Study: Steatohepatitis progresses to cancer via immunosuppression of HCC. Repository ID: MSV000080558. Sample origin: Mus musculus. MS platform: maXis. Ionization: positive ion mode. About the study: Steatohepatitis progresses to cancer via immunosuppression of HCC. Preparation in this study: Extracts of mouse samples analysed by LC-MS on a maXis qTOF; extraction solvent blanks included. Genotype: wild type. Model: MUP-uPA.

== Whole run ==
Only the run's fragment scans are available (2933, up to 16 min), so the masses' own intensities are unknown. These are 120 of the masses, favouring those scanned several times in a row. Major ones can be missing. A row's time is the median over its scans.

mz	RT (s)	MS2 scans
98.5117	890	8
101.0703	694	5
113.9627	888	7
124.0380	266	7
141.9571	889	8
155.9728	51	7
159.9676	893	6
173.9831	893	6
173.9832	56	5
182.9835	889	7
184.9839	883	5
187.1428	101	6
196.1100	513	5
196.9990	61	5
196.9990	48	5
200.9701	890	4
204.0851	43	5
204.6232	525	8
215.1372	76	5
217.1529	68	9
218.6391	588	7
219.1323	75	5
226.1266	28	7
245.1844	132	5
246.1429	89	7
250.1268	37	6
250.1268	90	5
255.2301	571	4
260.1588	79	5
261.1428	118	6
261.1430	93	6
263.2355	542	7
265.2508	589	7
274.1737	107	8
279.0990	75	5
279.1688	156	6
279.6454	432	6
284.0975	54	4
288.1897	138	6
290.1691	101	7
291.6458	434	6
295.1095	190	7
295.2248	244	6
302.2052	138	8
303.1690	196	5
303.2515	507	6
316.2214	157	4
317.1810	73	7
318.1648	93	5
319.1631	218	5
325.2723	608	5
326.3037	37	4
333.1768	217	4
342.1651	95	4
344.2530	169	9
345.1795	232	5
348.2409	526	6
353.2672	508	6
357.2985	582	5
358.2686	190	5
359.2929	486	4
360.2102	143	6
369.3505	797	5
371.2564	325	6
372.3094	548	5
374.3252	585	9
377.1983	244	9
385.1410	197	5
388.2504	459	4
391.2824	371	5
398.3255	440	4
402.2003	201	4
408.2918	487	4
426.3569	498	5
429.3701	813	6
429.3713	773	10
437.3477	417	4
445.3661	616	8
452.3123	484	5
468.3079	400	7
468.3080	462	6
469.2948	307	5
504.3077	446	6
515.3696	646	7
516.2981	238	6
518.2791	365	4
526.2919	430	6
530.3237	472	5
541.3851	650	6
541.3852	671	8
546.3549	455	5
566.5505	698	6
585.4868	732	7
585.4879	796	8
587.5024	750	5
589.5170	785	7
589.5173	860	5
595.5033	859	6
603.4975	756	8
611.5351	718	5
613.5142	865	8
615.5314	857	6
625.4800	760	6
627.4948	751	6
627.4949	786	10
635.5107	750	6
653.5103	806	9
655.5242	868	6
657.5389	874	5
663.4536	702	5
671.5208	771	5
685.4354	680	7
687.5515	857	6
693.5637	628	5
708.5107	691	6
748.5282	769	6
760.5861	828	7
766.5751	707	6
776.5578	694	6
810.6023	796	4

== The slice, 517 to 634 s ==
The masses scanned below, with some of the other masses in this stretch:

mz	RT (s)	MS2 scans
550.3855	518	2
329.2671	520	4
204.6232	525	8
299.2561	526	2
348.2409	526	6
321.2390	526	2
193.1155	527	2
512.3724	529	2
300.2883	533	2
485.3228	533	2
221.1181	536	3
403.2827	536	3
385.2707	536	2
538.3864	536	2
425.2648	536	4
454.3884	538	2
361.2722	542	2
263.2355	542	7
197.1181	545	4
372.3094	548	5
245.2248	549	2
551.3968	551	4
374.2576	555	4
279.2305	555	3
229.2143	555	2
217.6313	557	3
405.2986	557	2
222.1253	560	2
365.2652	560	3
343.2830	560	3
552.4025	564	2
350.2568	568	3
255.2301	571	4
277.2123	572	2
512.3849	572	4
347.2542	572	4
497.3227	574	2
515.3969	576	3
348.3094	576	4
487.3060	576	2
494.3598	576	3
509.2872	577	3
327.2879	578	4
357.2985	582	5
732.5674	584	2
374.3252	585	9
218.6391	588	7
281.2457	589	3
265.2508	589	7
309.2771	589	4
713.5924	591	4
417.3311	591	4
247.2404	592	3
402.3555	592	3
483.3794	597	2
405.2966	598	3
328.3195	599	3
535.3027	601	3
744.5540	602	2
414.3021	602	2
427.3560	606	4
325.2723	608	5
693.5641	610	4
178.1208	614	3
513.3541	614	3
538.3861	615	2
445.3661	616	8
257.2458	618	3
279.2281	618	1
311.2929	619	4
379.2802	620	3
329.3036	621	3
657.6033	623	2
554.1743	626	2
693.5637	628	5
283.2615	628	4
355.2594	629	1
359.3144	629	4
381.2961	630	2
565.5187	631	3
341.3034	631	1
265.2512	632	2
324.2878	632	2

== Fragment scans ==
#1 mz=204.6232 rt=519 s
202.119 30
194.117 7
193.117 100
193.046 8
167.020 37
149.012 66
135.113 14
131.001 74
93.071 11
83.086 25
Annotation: Unassigned.

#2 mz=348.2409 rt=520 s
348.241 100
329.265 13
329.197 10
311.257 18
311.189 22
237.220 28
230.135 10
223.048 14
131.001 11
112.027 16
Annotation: No confident match or formula.

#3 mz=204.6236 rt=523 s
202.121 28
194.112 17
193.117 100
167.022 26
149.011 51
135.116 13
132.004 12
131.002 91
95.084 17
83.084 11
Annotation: Unknown.

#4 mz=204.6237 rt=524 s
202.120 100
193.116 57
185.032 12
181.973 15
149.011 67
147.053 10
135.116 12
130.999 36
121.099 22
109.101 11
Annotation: Not annotated.

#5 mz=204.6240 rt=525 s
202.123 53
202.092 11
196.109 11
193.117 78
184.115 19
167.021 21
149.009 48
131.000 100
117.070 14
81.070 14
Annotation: Unknown.

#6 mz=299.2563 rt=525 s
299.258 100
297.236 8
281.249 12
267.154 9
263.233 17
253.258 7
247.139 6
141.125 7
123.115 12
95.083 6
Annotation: Best ion formula, uncertain: C18H35O3+.

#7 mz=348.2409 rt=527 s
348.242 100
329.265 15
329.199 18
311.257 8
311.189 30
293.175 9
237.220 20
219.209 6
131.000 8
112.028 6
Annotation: No confident match or formula.

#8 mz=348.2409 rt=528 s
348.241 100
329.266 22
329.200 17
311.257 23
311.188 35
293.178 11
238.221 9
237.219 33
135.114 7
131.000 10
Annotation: No annotation.

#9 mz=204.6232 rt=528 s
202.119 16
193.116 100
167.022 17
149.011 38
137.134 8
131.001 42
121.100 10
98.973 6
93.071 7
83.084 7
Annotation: No confident match or formula.

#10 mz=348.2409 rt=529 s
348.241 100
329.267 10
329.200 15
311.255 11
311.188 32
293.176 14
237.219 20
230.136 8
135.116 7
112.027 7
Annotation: Fragments with one fitting formula: 135.116 C10H15+.

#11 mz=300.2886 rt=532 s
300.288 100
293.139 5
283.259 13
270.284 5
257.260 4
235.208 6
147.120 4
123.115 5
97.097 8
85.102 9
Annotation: Composition C18H38NO2+; not identified further.

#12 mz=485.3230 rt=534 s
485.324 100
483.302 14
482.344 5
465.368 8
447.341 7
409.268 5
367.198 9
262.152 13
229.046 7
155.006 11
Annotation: Best ion formula, uncertain: C30H45O5+. This scan alone may not settle the call.

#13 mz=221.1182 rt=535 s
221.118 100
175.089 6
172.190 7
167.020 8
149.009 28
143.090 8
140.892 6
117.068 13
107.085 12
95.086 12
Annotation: Fragments with one fitting formula: 95.086 C7H11+.

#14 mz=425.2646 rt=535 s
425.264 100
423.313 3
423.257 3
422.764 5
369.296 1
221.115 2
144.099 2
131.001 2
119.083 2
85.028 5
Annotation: Best ion formula, uncertain: C25H38NaO4+. Another ion of the same compound would help confirm this.

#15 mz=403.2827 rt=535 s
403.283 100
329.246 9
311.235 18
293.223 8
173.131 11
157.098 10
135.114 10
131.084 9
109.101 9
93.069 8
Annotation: Best ion formula, uncertain: C25H39O4+.

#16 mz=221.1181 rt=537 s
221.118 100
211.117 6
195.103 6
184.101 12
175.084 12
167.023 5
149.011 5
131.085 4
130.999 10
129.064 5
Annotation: Fragments with one fitting formula: 131.085 C10H11+.

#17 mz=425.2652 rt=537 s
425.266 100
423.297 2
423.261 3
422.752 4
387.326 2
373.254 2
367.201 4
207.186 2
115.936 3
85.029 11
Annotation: Best ion formula, uncertain: C25H38NaO4+. Another ion of the same compound would help confirm this.

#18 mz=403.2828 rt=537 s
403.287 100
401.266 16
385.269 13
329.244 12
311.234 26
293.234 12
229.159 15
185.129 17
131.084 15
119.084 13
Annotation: Losses from the precursor: H2O to 385.269.

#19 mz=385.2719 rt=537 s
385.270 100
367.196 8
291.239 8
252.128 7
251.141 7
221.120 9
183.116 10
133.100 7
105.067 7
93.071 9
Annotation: Best ion formula, uncertain: C25H37O3+. This scan alone may not settle the call.

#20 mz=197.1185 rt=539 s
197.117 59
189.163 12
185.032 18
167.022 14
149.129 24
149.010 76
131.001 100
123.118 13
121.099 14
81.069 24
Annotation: Losses from the precursor: C2H2O3 to 123.118.

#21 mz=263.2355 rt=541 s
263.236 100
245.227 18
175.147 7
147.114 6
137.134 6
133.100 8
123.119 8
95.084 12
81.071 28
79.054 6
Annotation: Composition C18H31O+; not identified further.

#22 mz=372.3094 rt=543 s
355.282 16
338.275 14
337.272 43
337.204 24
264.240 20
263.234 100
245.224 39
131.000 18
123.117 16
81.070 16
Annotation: C21H42NO4+; most likely C21H38O4 as [M+NH4]+. No structure assigned.

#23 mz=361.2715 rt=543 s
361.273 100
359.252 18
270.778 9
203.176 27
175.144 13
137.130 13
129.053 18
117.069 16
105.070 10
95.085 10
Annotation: Best ion formula, uncertain: C23H37O3+.

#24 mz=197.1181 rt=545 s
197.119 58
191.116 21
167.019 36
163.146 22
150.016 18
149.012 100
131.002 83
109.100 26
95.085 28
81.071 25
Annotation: Fragments with one fitting formula: 95.085 C7H11+, 81.071 C6H9+.

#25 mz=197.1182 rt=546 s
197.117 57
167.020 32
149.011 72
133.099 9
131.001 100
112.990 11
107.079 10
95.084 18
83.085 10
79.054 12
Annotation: Fragments with one fitting formula: 83.085 C6H11+, 79.054 C6H7+.

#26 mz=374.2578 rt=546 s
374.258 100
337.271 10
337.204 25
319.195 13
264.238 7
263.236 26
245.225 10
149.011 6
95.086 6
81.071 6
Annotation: Fragments with one fitting formula: 95.086 C7H11+.

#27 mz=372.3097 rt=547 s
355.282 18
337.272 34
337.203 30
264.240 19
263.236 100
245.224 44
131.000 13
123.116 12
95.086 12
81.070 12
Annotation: C21H42NO4+; most likely C21H38O4 as [M+NH4]+. No structure assigned.

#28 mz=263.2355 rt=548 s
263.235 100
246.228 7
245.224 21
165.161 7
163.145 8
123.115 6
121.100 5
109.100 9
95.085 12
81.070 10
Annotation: C18H31O+; most likely C18H32O2 as [M+H-H2O]+. No structure assigned. Class: Fatty Acyls.

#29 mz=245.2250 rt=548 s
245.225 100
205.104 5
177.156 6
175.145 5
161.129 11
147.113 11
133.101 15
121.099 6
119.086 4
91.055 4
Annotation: Best ion formula, uncertain: C18H29+.

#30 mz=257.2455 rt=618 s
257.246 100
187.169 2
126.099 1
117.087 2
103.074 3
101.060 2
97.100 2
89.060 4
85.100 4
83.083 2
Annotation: Composition C16H33O2+; not identified further.

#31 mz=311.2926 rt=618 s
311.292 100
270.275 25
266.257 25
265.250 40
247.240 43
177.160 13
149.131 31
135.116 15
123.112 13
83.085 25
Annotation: C20H39O2+; most likely C20H38O2 as [M+H]+. No structure assigned. Class: Fatty Acyls.

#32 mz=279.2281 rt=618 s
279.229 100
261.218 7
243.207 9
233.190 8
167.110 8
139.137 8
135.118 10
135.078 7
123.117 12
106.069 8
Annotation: [M+Na]+ of C16H32O2; a weak lead is Ethyl myristate, CCCCCCCCCCCCCC(=O)OCC or something close to it.

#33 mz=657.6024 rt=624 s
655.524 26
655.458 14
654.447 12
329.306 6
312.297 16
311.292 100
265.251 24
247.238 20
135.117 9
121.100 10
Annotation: Best ion formula, uncertain: C40H81O6+. Another ion of the same compound would help confirm this.

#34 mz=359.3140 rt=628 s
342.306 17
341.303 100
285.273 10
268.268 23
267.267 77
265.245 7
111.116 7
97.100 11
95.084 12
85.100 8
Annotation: Likely the lipid MG 18:0 (C21H42O4, [M+H]+).

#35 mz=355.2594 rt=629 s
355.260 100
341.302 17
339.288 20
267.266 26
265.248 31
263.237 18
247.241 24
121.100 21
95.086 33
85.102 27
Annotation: Tentatively the lipid FA 22:4 (C22H36O2, [M+Na]+). Another ion of the same compound would help confirm this.

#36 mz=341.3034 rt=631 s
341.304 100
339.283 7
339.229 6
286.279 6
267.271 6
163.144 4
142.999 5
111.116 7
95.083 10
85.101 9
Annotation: Best ion formula, uncertain: C21H41O3+.

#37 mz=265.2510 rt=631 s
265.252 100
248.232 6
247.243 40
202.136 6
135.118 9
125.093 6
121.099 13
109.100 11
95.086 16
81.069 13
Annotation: Composition C18H33O+; not identified further.

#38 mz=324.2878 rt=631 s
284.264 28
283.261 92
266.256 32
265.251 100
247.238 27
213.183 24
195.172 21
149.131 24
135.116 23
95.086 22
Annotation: Best ion formula, uncertain: C20H38NO2+.

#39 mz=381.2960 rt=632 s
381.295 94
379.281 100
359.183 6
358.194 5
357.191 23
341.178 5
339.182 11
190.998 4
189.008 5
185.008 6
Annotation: Comes out with scan 34, and together they fit one molecule, C21H42O4, as [M+H]+ there and [M+Na]+ here. So this ion is probably C21H42NaO4+.

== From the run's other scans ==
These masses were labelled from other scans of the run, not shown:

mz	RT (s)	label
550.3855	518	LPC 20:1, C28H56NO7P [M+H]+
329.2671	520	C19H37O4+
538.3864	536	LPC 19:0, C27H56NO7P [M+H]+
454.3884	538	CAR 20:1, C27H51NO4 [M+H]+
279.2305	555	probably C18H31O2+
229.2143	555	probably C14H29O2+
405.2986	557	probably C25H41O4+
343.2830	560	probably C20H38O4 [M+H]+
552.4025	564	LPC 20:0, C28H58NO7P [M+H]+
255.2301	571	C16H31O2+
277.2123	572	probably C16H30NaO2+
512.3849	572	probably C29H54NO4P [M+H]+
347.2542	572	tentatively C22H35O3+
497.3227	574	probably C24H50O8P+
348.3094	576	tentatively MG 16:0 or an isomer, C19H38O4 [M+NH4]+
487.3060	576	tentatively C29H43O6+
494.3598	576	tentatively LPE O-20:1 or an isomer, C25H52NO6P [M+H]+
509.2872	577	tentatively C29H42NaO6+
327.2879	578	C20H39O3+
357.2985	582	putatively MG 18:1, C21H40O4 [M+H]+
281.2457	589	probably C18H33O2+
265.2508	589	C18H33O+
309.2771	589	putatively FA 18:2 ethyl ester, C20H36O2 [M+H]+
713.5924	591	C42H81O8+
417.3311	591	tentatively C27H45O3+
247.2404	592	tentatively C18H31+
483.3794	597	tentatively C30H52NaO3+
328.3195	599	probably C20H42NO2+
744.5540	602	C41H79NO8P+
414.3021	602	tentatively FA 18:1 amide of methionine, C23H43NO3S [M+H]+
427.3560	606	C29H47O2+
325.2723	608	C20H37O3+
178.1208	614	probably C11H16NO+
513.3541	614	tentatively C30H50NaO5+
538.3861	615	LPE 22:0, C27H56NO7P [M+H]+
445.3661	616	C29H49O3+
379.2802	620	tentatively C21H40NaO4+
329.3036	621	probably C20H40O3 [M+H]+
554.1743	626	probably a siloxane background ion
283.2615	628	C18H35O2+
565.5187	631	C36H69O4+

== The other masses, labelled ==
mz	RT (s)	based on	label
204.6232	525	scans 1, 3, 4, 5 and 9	no label
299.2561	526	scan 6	tentatively C18H35O3+
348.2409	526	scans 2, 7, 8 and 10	no label
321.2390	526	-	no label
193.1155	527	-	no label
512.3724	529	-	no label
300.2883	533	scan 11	probably C18H38NO2+
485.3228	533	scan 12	tentatively C30H45O5+
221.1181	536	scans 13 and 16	no label
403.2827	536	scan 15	tentatively C25H39O4+
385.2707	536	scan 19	tentatively C25H37O3+
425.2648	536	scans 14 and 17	tentatively C25H38NaO4+
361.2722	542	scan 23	tentatively C23H37O3+
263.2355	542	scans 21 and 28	probably C18H32O2 [M+H-H2O]+
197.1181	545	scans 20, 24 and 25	no label
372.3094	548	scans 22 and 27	probably C21H38O4 [M+NH4]+
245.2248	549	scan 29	tentatively C18H29+
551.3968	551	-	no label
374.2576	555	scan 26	no label
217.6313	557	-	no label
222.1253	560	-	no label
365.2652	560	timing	probably [M+Na]+ of the molecule that gives 343.2830 (C20H38O4)
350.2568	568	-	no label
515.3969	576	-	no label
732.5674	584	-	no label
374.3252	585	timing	probably [M+NH4]+ of the molecule that gives 357.2985 (putatively MG 18:1)
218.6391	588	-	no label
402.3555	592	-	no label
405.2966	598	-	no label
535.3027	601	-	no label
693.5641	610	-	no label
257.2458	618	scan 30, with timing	probably [M+H]+ of the molecule that gives 279.2281 (tentatively Ethyl myristate or an isomer)
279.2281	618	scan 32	tentatively Ethyl myristate or an isomer, C16H32O2 [M+Na]+
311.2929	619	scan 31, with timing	probably [M+H-H2O]+ of the molecule that gives 329.3036 (C20H40O3)
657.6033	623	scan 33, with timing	probably [2M+H]+ of the molecule that gives 329.3036 (C20H40O3)
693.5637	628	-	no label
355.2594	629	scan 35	tentatively FA 22:4, C22H36O2 [M+Na]+
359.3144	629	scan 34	likely MG 18:0, C21H42O4 [M+H]+
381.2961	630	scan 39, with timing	probably [M+Na]+ of the molecule that gives 359.3144 (likely MG 18:0)
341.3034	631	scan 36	tentatively C21H41O3+
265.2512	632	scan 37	probably C18H33O+
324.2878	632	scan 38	tentatively C20H38NO2+

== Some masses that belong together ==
- At 560 s, 2 masses probably come from one molecule, C20H38O4: 343.2830 [M+H]+ and 365.2652 [M+Na]+.
- At 582 s, 2 masses probably come from one molecule, putatively MG 18:1 (C21H40O4): 357.2985 [M+H]+ and 374.3252 [M+NH4]+.
- At 618 s, 2 masses probably come from one molecule, tentatively Ethyl myristate or an isomer (C16H32O2): 279.2281 [M+Na]+ and 257.2458 [M+H]+.
- At 621 s, 3 masses probably come from one molecule, C20H40O3: 329.3036 [M+H]+, 311.2929 [M+H-H2O]+ and 657.6033 [2M+H]+.
- At 629 s, 2 masses probably come from one molecule, likely MG 18:0 (C21H42O4): 359.3144 [M+H]+ and 381.2961 [M+Na]+.